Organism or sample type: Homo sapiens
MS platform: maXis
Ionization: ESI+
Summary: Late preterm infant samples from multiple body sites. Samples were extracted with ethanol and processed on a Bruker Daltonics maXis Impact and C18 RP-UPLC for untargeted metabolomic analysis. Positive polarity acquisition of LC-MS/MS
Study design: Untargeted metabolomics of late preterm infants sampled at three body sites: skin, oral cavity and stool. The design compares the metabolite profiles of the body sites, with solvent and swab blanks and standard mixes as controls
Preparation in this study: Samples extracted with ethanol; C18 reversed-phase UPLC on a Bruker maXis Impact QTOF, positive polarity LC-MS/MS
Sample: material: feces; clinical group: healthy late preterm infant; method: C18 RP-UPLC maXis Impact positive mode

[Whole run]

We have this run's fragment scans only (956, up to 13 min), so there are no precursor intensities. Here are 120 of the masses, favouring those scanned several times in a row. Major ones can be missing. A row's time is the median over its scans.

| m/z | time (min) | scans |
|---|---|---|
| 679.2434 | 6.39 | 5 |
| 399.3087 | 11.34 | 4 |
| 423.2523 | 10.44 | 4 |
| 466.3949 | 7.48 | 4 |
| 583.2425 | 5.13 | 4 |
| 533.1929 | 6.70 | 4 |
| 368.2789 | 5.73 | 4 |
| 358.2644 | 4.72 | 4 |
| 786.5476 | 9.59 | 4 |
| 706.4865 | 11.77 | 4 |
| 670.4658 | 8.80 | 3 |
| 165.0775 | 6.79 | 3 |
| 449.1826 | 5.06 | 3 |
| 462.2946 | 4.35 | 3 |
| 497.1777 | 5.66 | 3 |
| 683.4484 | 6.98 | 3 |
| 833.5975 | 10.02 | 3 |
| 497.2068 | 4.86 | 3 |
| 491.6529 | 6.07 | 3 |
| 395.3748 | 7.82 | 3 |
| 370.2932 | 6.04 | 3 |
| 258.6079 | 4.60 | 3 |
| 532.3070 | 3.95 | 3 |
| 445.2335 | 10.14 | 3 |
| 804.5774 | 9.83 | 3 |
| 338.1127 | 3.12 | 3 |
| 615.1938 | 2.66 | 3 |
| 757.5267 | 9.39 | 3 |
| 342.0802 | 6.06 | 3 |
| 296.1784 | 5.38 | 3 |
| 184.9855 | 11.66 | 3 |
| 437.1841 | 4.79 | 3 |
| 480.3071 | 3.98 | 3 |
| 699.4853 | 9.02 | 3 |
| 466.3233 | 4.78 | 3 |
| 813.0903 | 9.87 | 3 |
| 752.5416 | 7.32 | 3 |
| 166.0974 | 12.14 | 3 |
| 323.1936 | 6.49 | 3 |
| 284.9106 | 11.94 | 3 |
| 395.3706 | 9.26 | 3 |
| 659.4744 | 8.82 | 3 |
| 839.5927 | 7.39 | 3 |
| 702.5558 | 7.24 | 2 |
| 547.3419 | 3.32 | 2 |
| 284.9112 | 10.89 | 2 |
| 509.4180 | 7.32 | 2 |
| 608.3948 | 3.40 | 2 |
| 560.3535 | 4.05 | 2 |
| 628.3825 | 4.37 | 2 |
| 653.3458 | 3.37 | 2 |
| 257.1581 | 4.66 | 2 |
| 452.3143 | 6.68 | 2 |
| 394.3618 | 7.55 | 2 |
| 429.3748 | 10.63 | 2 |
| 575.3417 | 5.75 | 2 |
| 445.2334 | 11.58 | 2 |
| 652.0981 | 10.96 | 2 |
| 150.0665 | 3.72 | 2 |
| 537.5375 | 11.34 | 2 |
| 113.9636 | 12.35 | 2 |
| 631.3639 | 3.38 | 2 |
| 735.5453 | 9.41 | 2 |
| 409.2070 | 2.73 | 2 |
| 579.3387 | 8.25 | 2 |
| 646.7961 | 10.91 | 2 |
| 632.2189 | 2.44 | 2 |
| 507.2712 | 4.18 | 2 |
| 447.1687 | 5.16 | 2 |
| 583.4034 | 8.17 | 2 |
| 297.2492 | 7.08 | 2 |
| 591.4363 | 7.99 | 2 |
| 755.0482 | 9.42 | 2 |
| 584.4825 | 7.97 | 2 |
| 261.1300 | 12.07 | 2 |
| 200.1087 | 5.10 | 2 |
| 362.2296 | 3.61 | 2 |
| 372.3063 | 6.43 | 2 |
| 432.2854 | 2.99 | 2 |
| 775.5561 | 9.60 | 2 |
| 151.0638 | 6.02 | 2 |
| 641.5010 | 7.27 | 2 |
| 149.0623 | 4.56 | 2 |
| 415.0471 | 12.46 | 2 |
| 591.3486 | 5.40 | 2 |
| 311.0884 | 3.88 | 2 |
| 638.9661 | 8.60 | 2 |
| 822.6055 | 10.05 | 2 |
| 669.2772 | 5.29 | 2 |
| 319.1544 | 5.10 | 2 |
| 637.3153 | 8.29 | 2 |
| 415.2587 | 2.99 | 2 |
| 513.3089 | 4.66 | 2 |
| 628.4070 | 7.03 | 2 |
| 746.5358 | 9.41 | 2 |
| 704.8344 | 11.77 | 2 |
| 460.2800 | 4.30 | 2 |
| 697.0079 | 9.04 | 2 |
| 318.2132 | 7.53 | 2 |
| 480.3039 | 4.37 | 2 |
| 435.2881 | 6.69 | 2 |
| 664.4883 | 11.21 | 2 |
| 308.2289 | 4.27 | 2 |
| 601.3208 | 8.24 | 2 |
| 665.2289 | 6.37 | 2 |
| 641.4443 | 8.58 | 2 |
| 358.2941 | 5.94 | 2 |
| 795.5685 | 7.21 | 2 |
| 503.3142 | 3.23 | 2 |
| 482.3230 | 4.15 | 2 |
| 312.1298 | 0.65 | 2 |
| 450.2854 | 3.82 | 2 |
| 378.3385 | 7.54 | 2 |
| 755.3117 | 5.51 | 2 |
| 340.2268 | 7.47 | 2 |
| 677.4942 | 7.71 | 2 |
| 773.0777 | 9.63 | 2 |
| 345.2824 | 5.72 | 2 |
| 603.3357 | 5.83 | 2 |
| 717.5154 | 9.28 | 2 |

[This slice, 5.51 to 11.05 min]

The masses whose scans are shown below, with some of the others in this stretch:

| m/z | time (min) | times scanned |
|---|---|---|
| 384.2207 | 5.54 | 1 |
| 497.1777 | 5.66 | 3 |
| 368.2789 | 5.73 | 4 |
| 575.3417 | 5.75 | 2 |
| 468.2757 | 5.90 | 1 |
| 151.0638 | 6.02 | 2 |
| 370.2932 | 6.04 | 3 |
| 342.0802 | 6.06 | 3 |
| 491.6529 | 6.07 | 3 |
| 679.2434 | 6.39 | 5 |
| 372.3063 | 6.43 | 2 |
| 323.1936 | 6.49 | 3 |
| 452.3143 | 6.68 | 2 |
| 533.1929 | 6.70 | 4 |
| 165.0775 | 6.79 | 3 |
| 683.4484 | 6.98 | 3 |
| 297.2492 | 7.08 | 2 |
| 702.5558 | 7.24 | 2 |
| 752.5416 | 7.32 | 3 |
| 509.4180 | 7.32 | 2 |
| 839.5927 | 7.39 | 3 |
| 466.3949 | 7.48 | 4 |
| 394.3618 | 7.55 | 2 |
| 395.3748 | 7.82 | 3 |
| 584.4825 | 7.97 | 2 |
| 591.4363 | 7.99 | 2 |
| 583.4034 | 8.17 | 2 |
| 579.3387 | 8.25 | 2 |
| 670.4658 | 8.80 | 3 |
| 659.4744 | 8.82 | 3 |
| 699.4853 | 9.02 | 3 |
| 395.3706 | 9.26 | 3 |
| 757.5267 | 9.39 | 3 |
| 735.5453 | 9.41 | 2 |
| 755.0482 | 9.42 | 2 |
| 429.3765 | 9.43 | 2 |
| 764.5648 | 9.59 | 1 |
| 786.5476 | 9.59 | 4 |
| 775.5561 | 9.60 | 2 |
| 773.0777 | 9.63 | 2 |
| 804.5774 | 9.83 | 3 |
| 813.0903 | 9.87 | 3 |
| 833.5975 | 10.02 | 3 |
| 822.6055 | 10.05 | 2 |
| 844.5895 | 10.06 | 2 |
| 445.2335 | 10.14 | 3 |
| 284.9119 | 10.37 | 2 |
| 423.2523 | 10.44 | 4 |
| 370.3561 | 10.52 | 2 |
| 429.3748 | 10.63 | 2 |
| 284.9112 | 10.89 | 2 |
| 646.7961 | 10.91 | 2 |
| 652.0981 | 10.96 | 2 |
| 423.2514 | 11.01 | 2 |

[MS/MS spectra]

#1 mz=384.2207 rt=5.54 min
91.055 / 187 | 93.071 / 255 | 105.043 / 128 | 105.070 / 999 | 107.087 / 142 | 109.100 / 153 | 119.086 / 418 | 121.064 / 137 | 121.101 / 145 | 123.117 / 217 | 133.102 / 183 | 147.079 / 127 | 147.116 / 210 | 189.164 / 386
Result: Best ion formula, uncertain: C20H34NO4S+.
Peak formulas, by exact mass: 189.164 C14H21+; 147.116 C11H15+; 147.079 C10H11O+; 133.102 C10H13+; 123.117 C9H15+; 121.101 C9H13+; 121.064 C8H9O+; 119.086 C9H11+; 109.100 C8H13+; 107.087 C8H11+; 105.070 C8H9+; 93.071 C7H9+; 91.055 C7H7+

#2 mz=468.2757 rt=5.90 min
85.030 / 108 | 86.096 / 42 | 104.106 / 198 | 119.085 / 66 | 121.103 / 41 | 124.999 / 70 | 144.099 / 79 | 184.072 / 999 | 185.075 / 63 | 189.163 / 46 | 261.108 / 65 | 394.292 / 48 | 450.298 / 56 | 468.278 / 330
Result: Likely the lipid PC 13:0 (C21H42NO8P, [M+H]+).
Peak formulas, by exact mass: 468.278 C21H43NO8P+ precursor; 261.108 C8H22O7P+; 189.163 C14H21+; 184.072 C5H15NO4P+; 124.999 C2H6O4P+; 121.103 C9H13+; 119.085 C9H11+; 104.106 C5H14NO+; 86.096 C5H12N+; 85.030 C4H5O2+

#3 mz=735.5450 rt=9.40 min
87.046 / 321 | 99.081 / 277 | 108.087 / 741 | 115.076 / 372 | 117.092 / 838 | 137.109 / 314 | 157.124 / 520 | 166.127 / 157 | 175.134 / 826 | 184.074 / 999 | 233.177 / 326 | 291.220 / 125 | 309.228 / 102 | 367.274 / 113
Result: Best ion formula, uncertain: C42H76N2O6P+. A better scan would help confirm this.
Peak formulas, by exact mass: 157.124 C9H17O2+; 117.092 C6H13O2+; 115.076 C6H11O2+; 99.081 C6H11O+; 87.046 C4H7O2+

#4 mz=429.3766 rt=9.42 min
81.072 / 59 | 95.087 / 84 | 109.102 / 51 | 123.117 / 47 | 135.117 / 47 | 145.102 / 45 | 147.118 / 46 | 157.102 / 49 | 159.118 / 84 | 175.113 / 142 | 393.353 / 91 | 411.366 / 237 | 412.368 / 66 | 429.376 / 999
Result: [M+H]+ of C29H48O2; a weak lead is CCC(CCC(C)C1CCC2C3C(=O)C=C4CC(O)CCC4(C)C3CCC12C)C(C)C or something close to it.
Candidates for C29H48O2 [M+H]+, with the chance of each: CCC(CCC(C)C1CCC2C3C(=O)C=C4CC(O)CCC4(C)C3CCC12C)C(C)C: 24%; 6alpha-hydroxystigmast-4-en-3-one, CCC(CCC(C)C1CCC2C3CC(O)C4=CC(=O)CCC4(C)C3CCC12C)C(C)C: 10%; CCC(CCC(C)C1CCC2C3C(C=O)=C4CC(O)CCC4(C)C3CCC12C)C(C)C: 5%; not listed: 61%
Peak formulas, by exact mass: 429.376 C29H49O2+ precursor; 411.366 C29H47O+; 393.353 C29H45+; 175.113 C12H15O+; 159.118 C12H15+; 157.102 C12H13+; 147.118 C11H15+; 145.102 C11H13+; 135.117 C10H15+; 123.117 C9H15+; 109.102 C8H13+; 95.087 C7H11+; 81.072 C6H9+

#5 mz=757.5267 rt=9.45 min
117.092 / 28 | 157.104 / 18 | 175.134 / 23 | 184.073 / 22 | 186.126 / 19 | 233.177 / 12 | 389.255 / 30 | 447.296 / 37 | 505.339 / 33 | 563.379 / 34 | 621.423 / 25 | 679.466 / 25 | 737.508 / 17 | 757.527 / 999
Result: Best ion formula, uncertain: C42H75N2NaO6P+. This ion alone may not settle the call.
Peak formulas, by exact mass: 757.527 C42H75N2NaO6P+ precursor; 117.092 C6H13O2+

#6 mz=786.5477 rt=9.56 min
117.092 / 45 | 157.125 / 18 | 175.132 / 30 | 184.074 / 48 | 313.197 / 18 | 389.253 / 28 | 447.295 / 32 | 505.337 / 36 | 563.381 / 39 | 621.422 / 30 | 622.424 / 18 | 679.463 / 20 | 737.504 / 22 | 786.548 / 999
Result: Best ion formula, uncertain: C44H78NNaO7P+. This ion alone may not settle the call.
Peak formulas, by exact mass: 786.548 C44H78NNaO7P+ precursor; 175.132 C9H19O3+; 117.092 C6H13O2+

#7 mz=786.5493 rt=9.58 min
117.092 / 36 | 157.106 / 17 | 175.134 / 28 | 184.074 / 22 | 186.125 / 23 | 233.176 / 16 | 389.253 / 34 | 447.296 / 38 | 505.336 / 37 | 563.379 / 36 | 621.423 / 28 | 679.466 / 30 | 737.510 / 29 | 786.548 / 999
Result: Best ion formula, uncertain: C44H78NNaO7P+. This ion alone may not settle the call.
Peak formulas, by exact mass: 786.548 C44H78NNaO7P+ precursor; 233.176 C12H25O4+; 186.125 C11H17NNa+; 175.134 C9H19O3+; 117.092 C6H13O2+

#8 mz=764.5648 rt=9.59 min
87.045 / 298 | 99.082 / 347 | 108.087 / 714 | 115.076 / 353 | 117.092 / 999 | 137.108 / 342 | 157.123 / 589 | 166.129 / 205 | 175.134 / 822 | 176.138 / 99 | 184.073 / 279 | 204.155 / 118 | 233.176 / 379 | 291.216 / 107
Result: Tentatively the lipid PC O-36:6 (C44H78NO7P, [M+H]+). A better scan would help confirm this.
Peak formulas, by exact mass: 233.176 C12H25O4+; 184.073 C5H15NO4P+; 175.134 C9H19O3+; 157.123 C9H17O2+; 117.092 C6H13O2+; 115.076 C6H11O2+; 99.082 C6H11O+; 87.045 C4H7O2+

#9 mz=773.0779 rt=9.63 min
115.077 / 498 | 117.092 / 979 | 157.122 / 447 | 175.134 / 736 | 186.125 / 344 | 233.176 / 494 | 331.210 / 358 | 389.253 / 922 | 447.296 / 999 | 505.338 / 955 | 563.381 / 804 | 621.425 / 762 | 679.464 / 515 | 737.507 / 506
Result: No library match. No formula scored well.

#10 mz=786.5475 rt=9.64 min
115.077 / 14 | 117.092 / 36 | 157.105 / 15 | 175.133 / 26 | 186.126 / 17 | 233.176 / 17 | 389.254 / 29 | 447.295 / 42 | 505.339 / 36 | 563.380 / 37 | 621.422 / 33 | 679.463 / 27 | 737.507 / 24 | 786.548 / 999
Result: Comes out with scan 8, and together they fit one molecule, C44H78NO7P, as [M+H]+ there and [M+Na]+ here. So this ion is probably C44H78NNaO7P+.
Peak formulas, by exact mass: 786.548 C44H78NNaO7P+ precursor; 233.176 C12H25O4+; 175.133 C9H19O3+; 117.092 C6H13O2+; 115.077 C6H11O2+

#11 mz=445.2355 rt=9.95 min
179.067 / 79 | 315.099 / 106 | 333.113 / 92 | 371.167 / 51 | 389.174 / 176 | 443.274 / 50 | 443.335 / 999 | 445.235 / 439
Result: The ion is C20H39NaO7P+. This ion alone may not settle the call. Some main peaks are unassigned, so the spectrum may be mixed.

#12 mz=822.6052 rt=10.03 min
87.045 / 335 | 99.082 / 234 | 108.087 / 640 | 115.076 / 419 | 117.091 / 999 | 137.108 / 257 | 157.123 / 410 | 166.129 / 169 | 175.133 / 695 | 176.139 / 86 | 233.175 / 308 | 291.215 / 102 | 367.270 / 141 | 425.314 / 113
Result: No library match. No formula scored well. By mass alone: 137.108 C8H13N2+, 87.045 C4H7O2+.

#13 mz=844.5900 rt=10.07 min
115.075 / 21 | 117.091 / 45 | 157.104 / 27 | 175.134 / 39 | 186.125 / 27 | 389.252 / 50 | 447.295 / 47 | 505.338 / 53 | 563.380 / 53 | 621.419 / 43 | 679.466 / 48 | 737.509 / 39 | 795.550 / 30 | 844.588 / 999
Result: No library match. No formula scored well.

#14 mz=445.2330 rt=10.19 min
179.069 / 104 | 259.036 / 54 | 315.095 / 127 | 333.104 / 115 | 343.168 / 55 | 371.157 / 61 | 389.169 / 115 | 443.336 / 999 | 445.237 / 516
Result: Best ion formula, uncertain: C20H39NaO7P+.

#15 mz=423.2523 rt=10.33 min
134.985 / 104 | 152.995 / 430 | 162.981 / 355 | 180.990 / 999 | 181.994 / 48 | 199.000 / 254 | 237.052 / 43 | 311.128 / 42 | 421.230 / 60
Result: C20H40O7P+; most likely C20H39O7P as [M+H]+. No structure assigned. A better scan would help confirm this.
Candidates for C20H39O7P [M+H]+, with the chance of each: dibutyl 2-dibutoxyphosphorylbutanedioate, CCCCOC(=O)CC(C(=O)OCCCC)P(=O)(OCCCC)OCCCC: 30%; (1,4-dioctoxy-1,4-dioxobutan-2-yl)phosphonic acid, CCCCCCCCOC(=O)CC(C(=O)OCCCCCCCC)P(=O)(O)O: 11%; not listed: 59%
Peak formulas, by exact mass: 311.128 C12H24O7P+; 237.052 C8H14O6P+; 199.000 C4H8O7P+; 180.990 C4H6O6P+; 162.981 C4H4O5P+; 152.995 C3H6O5P+; 134.985 C3H4O4P+

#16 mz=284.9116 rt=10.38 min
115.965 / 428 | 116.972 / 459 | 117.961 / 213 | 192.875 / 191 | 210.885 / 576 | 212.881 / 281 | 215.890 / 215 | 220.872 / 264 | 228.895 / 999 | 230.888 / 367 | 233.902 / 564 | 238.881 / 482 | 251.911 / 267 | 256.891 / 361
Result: Reads as inorganic or metal-containing ion.

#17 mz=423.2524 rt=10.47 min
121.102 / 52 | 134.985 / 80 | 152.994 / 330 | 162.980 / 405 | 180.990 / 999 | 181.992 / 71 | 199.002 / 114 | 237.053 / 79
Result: C20H40O7P+; most likely C20H39O7P as [M+H]+. No structure assigned. A better scan would help confirm this.
Candidates for C20H39O7P [M+H]+, with the chance of each: dibutyl 2-dibutoxyphosphorylbutanedioate, CCCCOC(=O)CC(C(=O)OCCCC)P(=O)(OCCCC)OCCCC: 26%; (1,4-dioctoxy-1,4-dioxobutan-2-yl)phosphonic acid, CCCCCCCCOC(=O)CC(C(=O)OCCCCCCCC)P(=O)(O)O: 10%; not listed: 64%
Peak formulas, by exact mass: 237.053 C8H14O6P+; 180.990 C4H6O6P+; 162.980 C4H4O5P+; 152.994 C3H6O5P+; 134.985 C3H4O4P+; 121.102 C9H13+

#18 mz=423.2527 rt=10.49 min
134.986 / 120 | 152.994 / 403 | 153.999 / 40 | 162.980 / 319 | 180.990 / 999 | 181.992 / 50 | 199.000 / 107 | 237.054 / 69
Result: C20H40O7P+; most likely C20H39O7P as [M+H]+. No structure assigned. A better scan would help confirm this.
Candidates for C20H39O7P [M+H]+, with the chance of each: dibutyl 2-dibutoxyphosphorylbutanedioate, CCCCOC(=O)CC(C(=O)OCCCC)P(=O)(OCCCC)OCCCC: 30%; (1,4-dioctoxy-1,4-dioxobutan-2-yl)phosphonic acid, CCCCCCCCOC(=O)CC(C(=O)OCCCCCCCC)P(=O)(O)O: 11%; not listed: 59%
Peak formulas, by exact mass: 237.054 C8H14O6P+; 199.000 C4H8O7P+; 180.990 C4H6O6P+; 162.980 C4H4O5P+; 152.994 C3H6O5P+; 134.986 C3H4O4P+

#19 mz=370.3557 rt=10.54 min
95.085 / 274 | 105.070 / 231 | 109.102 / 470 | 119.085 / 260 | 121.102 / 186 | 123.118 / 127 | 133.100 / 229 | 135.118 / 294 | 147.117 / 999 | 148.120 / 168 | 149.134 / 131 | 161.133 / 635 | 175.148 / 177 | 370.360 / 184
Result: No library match. No formula scored well. By mass alone: 149.134 C11H17+, 135.118 C10H15+, 123.118 C9H15+, 109.102 C8H13+.

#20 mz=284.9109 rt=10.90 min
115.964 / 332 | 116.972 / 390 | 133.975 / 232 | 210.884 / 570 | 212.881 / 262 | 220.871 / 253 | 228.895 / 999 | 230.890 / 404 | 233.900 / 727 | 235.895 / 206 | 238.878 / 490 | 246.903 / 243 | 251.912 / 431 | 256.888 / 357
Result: Reads as inorganic or metal-containing ion.

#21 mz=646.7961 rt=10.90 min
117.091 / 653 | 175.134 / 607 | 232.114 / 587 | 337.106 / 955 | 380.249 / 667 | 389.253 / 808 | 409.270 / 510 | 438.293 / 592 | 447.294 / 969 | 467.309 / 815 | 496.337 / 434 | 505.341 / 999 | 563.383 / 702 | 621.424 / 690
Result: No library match. No formula scored well.

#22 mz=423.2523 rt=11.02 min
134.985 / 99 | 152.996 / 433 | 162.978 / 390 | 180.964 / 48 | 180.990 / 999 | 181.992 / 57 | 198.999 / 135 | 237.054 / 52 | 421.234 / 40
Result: Tentatively dibutyl 2-dibutoxyphosphorylbutanedioate, CCCCOC(=O)CC(C(=O)OCCCC)P(=O)(OCCCC)OCCCC (C20H39O7P, [M+H]+). A better scan would help confirm this.
Candidates for C20H39O7P [M+H]+, with the chance of each: dibutyl 2-dibutoxyphosphorylbutanedioate, CCCCOC(=O)CC(C(=O)OCCCC)P(=O)(OCCCC)OCCCC: 57%; not listed: 43%
Peak formulas, by exact mass: 237.054 C8H14O6P+; 198.999 C4H8O7P+; 180.990 C4H6O6P+; 162.978 C4H4O5P+; 152.996 C3H6O5P+; 134.985 C3H4O4P+

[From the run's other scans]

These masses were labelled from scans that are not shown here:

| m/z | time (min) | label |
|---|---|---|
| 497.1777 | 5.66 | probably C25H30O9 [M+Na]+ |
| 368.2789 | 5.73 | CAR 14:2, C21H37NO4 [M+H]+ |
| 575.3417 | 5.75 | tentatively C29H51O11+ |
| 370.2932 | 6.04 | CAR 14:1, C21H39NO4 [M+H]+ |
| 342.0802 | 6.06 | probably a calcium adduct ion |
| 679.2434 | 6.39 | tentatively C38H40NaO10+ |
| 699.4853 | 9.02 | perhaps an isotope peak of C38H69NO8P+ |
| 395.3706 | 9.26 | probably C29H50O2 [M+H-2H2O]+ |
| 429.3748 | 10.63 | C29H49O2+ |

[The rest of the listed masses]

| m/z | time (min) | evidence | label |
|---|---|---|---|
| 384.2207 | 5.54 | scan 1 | tentatively C20H34NO4S+ |
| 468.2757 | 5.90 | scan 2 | likely PC 13:0, C21H42NO8P [M+H]+ |
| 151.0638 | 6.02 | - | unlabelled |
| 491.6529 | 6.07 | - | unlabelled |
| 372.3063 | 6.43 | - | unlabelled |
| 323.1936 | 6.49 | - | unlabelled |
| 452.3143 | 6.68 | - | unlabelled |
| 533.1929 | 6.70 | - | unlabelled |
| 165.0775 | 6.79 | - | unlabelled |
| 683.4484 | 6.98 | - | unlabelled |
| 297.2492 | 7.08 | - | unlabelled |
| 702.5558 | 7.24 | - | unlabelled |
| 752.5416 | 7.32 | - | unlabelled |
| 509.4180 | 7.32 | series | probably a PEG-type polymer or detergent, in a series 44.026 Da apart in neutral mass |
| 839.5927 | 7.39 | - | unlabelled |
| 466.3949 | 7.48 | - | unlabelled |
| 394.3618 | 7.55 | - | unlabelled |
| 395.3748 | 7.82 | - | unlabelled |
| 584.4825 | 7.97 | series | probably a PEG-type polymer or detergent, in a series 44.026 Da apart in neutral mass |
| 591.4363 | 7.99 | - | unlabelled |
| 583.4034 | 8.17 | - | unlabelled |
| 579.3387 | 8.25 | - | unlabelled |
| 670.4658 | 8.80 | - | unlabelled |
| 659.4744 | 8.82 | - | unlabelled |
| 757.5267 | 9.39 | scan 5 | tentatively C42H75N2NaO6P+ |
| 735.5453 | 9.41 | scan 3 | tentatively C42H76N2O6P+ |
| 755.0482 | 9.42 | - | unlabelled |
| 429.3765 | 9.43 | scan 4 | tentatively CCC(CCC(C)C1CCC2C3C(=O)C=C4CC(O)CCC4(C)C3CCC12C)C(C)C or an isomer, C29H48O2 [M+H]+ |
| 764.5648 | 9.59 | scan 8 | tentatively PC O-36:6, C44H78NO7P [M+H]+ |
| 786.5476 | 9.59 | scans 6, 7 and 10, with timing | probably [M+Na]+ of the molecule that gives 764.5648 (tentatively PC O-36:6) |
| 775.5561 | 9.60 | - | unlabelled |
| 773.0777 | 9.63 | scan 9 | unlabelled |
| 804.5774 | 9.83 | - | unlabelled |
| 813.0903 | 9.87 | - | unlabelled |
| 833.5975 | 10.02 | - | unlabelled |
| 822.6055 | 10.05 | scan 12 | unlabelled |
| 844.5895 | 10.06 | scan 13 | unlabelled |
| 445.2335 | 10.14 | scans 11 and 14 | probably C20H39NaO7P+ (the spectrum may be mixed) |
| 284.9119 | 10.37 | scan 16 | probably an inorganic or metal-containing ion |
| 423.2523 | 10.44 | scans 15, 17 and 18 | probably C20H39O7P [M+H]+ |
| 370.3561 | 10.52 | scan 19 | unlabelled |
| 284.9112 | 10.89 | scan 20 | probably an inorganic or metal-containing ion |
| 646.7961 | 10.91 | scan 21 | unlabelled |
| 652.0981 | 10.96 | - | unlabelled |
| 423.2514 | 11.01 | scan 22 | tentatively dibutyl 2-dibutoxyphosphorylbutanedioate, C20H39O7P [M+H]+, usually a lab contaminant |

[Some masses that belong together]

- At 9.59 min, 2 masses probably come from one molecule, tentatively PC O-36:6 (C44H78NO7P): 764.5648 [M+H]+ and 786.5476 [M+Na]+.